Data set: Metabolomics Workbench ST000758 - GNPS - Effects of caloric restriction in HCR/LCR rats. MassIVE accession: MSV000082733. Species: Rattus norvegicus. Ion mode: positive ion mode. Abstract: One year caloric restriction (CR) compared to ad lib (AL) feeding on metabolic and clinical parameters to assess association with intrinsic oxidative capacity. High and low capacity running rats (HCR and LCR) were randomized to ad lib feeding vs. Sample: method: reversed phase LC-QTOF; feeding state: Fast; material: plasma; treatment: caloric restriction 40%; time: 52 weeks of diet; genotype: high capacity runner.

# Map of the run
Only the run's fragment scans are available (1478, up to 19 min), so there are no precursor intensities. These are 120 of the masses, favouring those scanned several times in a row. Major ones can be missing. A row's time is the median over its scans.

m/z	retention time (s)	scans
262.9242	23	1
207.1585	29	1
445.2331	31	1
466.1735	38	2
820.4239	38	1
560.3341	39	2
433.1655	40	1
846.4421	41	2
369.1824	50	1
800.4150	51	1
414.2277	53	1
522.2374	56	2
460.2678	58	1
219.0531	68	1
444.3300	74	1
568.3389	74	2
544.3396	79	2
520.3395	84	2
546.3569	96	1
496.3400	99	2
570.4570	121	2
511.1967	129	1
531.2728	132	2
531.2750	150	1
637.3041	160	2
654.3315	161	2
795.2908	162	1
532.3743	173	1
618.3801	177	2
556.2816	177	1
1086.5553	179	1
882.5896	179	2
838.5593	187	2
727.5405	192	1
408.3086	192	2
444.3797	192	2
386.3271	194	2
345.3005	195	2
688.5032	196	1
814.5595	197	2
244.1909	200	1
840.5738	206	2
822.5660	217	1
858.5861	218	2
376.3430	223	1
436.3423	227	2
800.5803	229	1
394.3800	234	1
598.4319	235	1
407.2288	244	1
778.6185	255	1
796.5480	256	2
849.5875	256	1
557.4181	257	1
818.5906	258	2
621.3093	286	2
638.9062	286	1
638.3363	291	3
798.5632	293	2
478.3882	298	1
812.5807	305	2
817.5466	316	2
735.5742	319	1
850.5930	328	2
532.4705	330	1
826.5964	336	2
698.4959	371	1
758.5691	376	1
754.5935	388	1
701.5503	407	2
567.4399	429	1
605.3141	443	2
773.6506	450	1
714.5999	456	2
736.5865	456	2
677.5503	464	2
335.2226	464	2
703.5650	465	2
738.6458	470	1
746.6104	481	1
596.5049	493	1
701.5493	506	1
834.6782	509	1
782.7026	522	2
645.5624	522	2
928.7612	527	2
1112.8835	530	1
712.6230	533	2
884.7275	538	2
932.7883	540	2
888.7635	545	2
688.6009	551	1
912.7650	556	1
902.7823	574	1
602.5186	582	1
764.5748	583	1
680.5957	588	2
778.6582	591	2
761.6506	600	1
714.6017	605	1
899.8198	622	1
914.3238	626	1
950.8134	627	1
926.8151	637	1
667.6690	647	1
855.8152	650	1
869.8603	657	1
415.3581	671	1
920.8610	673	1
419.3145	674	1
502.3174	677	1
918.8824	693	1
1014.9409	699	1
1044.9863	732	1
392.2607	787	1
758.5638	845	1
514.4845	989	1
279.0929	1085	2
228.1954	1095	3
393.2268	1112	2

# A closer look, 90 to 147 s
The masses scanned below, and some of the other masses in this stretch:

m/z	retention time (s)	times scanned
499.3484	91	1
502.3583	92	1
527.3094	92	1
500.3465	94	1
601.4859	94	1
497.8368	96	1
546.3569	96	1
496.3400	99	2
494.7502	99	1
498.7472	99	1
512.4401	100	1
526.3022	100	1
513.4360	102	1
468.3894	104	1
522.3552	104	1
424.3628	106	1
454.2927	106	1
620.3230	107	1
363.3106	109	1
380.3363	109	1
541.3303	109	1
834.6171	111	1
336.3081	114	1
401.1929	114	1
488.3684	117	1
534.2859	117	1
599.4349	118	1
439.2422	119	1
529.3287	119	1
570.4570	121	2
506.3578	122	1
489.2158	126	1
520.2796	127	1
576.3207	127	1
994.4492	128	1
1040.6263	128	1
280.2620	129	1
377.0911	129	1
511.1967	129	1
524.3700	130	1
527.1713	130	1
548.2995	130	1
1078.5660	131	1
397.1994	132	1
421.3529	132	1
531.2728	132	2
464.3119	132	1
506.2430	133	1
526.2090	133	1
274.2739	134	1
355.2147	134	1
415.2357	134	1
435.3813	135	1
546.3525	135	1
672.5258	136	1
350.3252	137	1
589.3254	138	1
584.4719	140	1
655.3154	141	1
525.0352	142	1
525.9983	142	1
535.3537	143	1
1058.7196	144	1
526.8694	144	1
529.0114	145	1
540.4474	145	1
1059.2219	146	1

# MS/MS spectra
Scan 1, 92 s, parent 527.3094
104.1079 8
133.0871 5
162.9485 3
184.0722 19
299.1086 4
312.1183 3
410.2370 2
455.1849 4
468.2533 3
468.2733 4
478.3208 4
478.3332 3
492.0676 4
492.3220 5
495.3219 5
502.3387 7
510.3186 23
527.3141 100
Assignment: Fragments with one fitting formula: 133.0871 C6H13O3+, 104.1079 C5H14NO+. No formula scored well. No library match.

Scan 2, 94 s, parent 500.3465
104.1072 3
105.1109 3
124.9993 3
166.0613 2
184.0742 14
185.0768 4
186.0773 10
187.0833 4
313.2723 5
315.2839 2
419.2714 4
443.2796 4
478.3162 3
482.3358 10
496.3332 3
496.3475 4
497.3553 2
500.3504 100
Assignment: Mass differences fit H2O to 482.3358. Fragments with one fitting formula: 104.1072 C5H14NO+. Candidate ion formulas, none certain: C29H46N3O4+, score 0.24. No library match.

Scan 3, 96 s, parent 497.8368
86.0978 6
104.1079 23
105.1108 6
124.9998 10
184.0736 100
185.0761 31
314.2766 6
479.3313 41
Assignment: Fragments with one fitting formula: 104.1079 C5H14NO+, 86.0978 C5H12N+. No formula scored well. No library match.

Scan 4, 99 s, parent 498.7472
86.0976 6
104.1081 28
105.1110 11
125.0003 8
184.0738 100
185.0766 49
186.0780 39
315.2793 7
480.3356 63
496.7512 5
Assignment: Fragments with one fitting formula: 104.1081 C5H14NO+, 86.0976 C5H12N+. No formula scored well. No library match.

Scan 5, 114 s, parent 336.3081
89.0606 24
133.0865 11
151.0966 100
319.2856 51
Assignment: Tentatively Triethylene Glycol Monododecyl Ether, CCCCCCCCCCCCOCCOCCOCCO or a related isomer (C18H38O4, [M+NH4]+). Class: Organooxygen compounds.
Assigned peaks: 319.2856 C18H39O4+ loss of NH3 | 151.0966 C6H15O4+

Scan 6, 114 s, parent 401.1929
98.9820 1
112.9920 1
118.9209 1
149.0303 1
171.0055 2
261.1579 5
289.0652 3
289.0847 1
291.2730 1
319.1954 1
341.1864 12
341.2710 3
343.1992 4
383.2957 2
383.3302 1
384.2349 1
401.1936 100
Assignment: Ion formula probably C21H30NaO6+. This scan alone may not settle the call.

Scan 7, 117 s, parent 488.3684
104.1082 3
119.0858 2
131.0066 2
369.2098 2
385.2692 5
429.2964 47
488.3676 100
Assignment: Mass differences fit C3H9N to 429.2964. Candidate ion formulas, none certain: C25H50N3O6+, score 0.53. Assuming C25H50N3O6+: peaks explained: 429.2964 C22H41N2O6+, 385.2692 C20H37N2O5+, 119.0858 C9H11+, 104.1082 C5H14NO+. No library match.

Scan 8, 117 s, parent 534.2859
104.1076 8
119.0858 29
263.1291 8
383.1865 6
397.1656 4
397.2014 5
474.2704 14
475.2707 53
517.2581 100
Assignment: Fragments with one fitting formula: 119.0858 C9H11+, 104.1076 C5H14NO+. No formula scored well. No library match.

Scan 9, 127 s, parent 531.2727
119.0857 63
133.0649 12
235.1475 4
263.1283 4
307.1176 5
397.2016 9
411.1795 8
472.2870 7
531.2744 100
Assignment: Ion formula probably C33H39O6+. Another ion of the same compound would help confirm this.
Assigned peaks: 531.2744 precursor | 411.1795 C24H27O6+ | 397.2016 C24H29O5+ | 307.1176 C16H19O6+ | 263.1283 C15H19O4+ | 235.1475 C18H19+ | 133.0649 C9H9O+ | 119.0857 C9H11+

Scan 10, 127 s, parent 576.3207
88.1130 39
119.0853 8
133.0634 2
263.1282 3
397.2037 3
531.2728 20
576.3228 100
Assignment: Fragments with one fitting formula: 119.0853 C9H11+, 88.1130 C5H14N+. No formula scored well. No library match.

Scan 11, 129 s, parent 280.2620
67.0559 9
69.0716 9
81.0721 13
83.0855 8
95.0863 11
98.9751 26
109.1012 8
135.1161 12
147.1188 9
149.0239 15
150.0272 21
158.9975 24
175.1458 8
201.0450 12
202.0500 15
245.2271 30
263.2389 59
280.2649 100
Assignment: Ion formula probably C18H34NO+.

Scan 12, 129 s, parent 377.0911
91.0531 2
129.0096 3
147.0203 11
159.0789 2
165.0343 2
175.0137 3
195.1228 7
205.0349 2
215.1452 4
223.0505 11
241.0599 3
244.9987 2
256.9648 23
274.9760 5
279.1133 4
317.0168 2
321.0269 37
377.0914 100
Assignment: Likely iron adduct ion: FeC17H23NO5+.

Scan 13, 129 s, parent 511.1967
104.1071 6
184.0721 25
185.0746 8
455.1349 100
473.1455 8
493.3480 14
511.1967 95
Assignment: Likely formula C23H38O7P2 ([M+Na]+, ion C23H38NaO7P2+). Another ion of the same compound would help confirm this.
Assigned peaks: 511.1967 precursor | 455.1349 C19H30NaO7P2+ loss of C4H8

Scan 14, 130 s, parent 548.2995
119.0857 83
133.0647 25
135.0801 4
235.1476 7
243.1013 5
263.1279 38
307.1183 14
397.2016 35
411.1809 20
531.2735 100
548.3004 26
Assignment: Likely formula C33H38O6 ([M+NH4]+, ion C33H42NO6+).
Assigned peaks: 548.3004 precursor | 531.2735 C33H39O6+ loss of NH3 | 411.1809 C24H27O6+ | 397.2016 C24H29O5+ | 307.1183 C16H19O6+ | 263.1279 C15H19O4+ | 243.1013 C15H15O3+ | 235.1476 C18H19+ | 135.0801 C9H11O+ | 133.0647 C9H9O+ | 119.0857 C9H11+

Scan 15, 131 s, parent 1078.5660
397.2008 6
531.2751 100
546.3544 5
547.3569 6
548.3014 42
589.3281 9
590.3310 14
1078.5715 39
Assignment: Appears at about the same time as scan 14, and together they fit one molecule, C33H38O6, as [M+NH4]+ there and [2M+NH4]+ here. That would make the ion C66H80NO12+.

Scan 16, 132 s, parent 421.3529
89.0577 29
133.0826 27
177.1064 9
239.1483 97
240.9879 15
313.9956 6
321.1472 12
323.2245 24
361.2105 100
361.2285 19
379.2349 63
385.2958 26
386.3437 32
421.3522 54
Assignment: Ion formula probably C23H49O6+. This scan alone may not settle the call.

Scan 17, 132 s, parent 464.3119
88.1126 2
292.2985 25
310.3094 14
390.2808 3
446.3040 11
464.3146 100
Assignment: Composition C23H47NO6P+; not identified further. This scan alone may not settle the call.

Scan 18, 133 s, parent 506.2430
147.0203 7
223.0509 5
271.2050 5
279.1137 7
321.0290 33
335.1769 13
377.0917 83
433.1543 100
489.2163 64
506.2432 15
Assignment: Appears at about the same time as scan 13, and together they fit one molecule, C23H38O7P2, as [M+Na]+ there and [M+NH4]+ here. The ion is then C23H42NO7P2+.
Chance of each structure for C23H38O7P2 [M+NH4]+: 0.18 CC(C)(C)c1cc(C(C)(C)C)c(OP2OCC3(CO2)COP(=O)(O)OC3)c(C(C)(C)C)c1 (in silico) | 0.82 not listed
Assigned peaks: 506.2432 precursor | 489.2163 C23H39O7P2+ loss of NH3 | 433.1543 C19H31O7P2+ loss of C4H11N | 377.0917 C15H23O7P2+ | 321.0290 C11H15O7P2+ | 271.2050 C19H27O+ | 147.0203 C5H8O3P+

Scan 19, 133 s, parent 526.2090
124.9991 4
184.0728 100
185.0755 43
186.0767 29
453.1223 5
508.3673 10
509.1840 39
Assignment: Mass differences fit NH3 to 509.1840. No formula scored well. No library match.

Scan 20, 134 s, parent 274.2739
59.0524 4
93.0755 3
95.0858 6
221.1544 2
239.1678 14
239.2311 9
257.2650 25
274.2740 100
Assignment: Ion formula probably C16H36NO2+.

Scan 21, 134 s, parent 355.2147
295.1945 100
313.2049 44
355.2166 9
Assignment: Mass differences fit C2H2O to 313.2049, C2H4O2 to 295.1945. No formula scored well. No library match.

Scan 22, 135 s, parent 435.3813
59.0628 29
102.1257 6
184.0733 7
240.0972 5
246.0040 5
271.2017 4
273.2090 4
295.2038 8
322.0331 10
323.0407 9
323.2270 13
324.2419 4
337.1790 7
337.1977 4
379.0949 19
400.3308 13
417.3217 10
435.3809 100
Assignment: Ion formula probably C23H51N2O5+. Another ion of the same compound would help confirm this.

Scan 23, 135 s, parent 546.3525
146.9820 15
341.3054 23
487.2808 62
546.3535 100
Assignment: Probably LPC 18:0, C26H54NO7P, as [M+Na]+.
Assigned peaks: 546.3535 precursor | 487.2808 C23H45NaO7P+ loss of C3H9N | 341.3054 C21H41O3+ | 146.9820 C2H5NaO4P+

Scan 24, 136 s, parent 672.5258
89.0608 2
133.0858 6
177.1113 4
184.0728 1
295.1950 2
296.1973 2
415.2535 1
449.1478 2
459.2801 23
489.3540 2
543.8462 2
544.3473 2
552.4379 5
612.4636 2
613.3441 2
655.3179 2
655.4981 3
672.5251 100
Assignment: Likely formula C34H70O11 ([M+NH4]+, ion C34H74NO11+). Class: Organooxygen compounds.
Chance of each structure for C34H70O11 [M+NH4]+: 0.35 CCCCCCCCCCCCCCOCCOCCOCCOCCOCCOCCOCCOCCOCCOCCO | 0.05 CCCCCCCCCCCCC(C)OCCOCCOCCOCCOCCOCCOCCOCCOCCOCCO (in silico) | 0.60 not listed
Assigned peaks: 672.5251 precursor | 655.4981 C34H71O11+ loss of NH3 | 552.4379 C33H60O6+• | 459.2801 C20H43O11+ | 415.2535 C18H39O10+ | 295.1950 C20H25NO+• | 133.0858 C6H13O3+ | 89.0608 C4H9O2+

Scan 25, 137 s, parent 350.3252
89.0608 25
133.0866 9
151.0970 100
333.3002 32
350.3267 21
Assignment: Tentatively 2-[2-(2-tridecoxyethoxy)ethoxy]ethanol, CCCCCCCCCCCCCOCCOCCOCCO or a related isomer (C19H40O4, [M+NH4]+). Class: Organooxygen compounds.
Assigned peaks: 350.3267 precursor | 333.3002 C19H41O4+ loss of NH3 | 151.0970 C6H15O4+

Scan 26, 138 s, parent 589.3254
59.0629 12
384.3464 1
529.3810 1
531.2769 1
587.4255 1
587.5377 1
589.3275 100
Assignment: Ion formula probably C35H45N2O6+. Another ion of the same compound would help confirm this.

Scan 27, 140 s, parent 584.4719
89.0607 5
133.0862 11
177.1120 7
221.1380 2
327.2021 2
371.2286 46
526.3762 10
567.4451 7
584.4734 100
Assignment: Tentatively CCCCCCCCCCCCCCOCCOCCOCCOCCOCCOCCOCCOCCO or a related isomer (C30H62O9, [M+NH4]+). Class: Organooxygen compounds.
Chance of each structure for C30H62O9 [M+NH4]+: 0.39 CCCCCCCCCCCCCCOCCOCCOCCOCCOCCOCCOCCOCCO | 0.05 CCCCCCCCCCCCC(C)OCCOCCOCCOCCOCCOCCOCCOCCO (in silico) | 0.56 not listed
Assigned peaks: 584.4734 precursor | 567.4451 C30H63O9+ loss of NH3 | 371.2286 C16H35O9+ | 327.2021 C14H31O8+ | 221.1380 C10H21O5+ | 177.1120 C8H17O4+ | 133.0862 C6H13O3+ | 89.0607 C4H9O2+

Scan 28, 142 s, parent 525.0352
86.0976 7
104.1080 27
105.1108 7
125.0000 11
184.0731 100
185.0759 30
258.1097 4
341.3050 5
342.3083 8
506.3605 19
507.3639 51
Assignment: Fragments with one fitting formula: 104.1080 C5H14NO+, 86.0976 C5H12N+. No formula scored well. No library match.

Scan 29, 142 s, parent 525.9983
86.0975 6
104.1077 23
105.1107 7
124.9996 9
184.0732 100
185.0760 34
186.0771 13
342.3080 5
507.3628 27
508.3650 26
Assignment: Fragments with one fitting formula: 104.1077 C5H14NO+, 86.0975 C5H12N+. No formula scored well. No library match.

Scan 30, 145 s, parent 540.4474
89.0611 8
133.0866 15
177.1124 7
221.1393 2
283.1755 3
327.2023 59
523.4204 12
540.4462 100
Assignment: Likely formula C28H58O8 ([M+NH4]+, ion C28H62NO8+).
Chance of each structure for C28H58O8 [M+NH4]+: 0.26 CCCCCCCCCCCCCCOCCOCCOCCOCCOCCOCCOCCO | 0.06 CCCCCCCCCCCCC(C)OCCOCCOCCOCCOCCOCCOCCO (in silico) | 0.68 not listed
Assigned peaks: 540.4462 precursor | 523.4204 C28H59O8+ loss of NH3 | 327.2023 C14H31O8+ | 283.1755 C12H27O7+

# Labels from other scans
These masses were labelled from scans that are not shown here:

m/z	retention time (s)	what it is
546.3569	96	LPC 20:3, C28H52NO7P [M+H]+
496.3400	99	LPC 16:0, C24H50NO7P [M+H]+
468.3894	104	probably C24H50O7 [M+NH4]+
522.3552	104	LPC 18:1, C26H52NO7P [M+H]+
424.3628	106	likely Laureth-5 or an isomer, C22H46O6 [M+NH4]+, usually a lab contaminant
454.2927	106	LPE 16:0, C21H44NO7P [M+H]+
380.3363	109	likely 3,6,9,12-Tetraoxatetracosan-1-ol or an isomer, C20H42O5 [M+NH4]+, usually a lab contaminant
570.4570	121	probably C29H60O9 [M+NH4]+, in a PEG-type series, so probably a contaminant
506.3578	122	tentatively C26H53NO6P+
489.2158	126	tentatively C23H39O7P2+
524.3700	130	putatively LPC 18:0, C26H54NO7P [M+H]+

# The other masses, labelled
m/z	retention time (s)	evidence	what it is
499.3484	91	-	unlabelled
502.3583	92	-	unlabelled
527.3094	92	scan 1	unlabelled
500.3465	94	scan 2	unlabelled
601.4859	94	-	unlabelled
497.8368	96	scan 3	unlabelled
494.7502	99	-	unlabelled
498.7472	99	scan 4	unlabelled
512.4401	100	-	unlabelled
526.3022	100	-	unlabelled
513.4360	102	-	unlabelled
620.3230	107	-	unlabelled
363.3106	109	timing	probably [M+H]+ of the molecule that gives 380.3363 (likely 3,6,9,12-Tetraoxatetracosan-1-ol or an isomer), usually a lab contaminant
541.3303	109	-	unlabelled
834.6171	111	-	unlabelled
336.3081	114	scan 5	tentatively Triethylene Glycol Monododecyl Ether or an isomer, C18H38O4 [M+NH4]+, usually a lab contaminant
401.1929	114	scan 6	tentatively C21H30NaO6+
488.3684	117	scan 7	unlabelled
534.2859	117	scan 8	unlabelled
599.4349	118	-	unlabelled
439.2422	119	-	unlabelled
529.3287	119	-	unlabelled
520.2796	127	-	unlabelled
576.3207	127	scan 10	unlabelled
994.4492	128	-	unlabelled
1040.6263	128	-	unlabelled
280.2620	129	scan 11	tentatively C18H34NO+
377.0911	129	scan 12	probably an iron adduct ion
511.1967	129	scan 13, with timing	probably [M+Na]+ of the molecule that gives 506.2430 (C23H38O7P2)
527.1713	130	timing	probably [M+K]+ of the molecule that gives 506.2430 (C23H38O7P2)
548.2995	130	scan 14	probably C33H38O6 [M+NH4]+
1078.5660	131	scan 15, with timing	probably [2M+NH4]+ of the molecule that gives 548.2995 (C33H38O6)
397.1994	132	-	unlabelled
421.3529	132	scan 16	tentatively C23H49O6+
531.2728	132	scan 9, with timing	probably [M+H]+ of the molecule that gives 548.2995 (C33H38O6)
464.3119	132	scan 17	probably C23H47NO6P+
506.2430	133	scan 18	probably C23H38O7P2 [M+NH4]+
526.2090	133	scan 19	unlabelled
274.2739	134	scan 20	tentatively C16H36NO2+
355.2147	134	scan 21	unlabelled
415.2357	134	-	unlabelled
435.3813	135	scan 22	tentatively C23H51N2O5+
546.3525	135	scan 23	likely LPC 18:0, C26H54NO7P [M+Na]+
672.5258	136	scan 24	probably C34H70O11 [M+NH4]+
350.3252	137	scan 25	tentatively 2-[2-(2-tridecoxyethoxy)ethoxy]ethanol or an isomer, C19H40O4 [M+NH4]+, usually a lab contaminant
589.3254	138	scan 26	tentatively C35H45N2O6+
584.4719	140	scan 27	tentatively CCCCCCCCCCCCCCOCCOCCOCCOCCOCCOCCOCCOCCO or an isomer, C30H62O9 [M+NH4]+, usually a lab contaminant
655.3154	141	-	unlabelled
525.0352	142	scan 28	unlabelled
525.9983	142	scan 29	unlabelled
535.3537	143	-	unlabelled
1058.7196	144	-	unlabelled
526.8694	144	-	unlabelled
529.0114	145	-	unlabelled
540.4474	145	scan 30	probably C28H58O8 [M+NH4]+, in a PEG-type series, so probably a contaminant
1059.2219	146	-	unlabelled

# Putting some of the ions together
- At 109 s, 2 masses probably come from one molecule, likely 3,6,9,12-Tetraoxatetracosan-1-ol or an isomer (C20H42O5), usually a lab contaminant: 380.3363 [M+NH4]+ and 363.3106 [M+H]+.
- At 130 s, 3 masses probably come from one molecule, C33H38O6: 548.2995 [M+NH4]+, 531.2728 [M+H]+ and 1078.5660 [2M+NH4]+.
- At 133 s, 3 masses probably come from one molecule, C23H38O7P2: 506.2430 [M+NH4]+, 511.1967 [M+Na]+ and 527.1713 [M+K]+.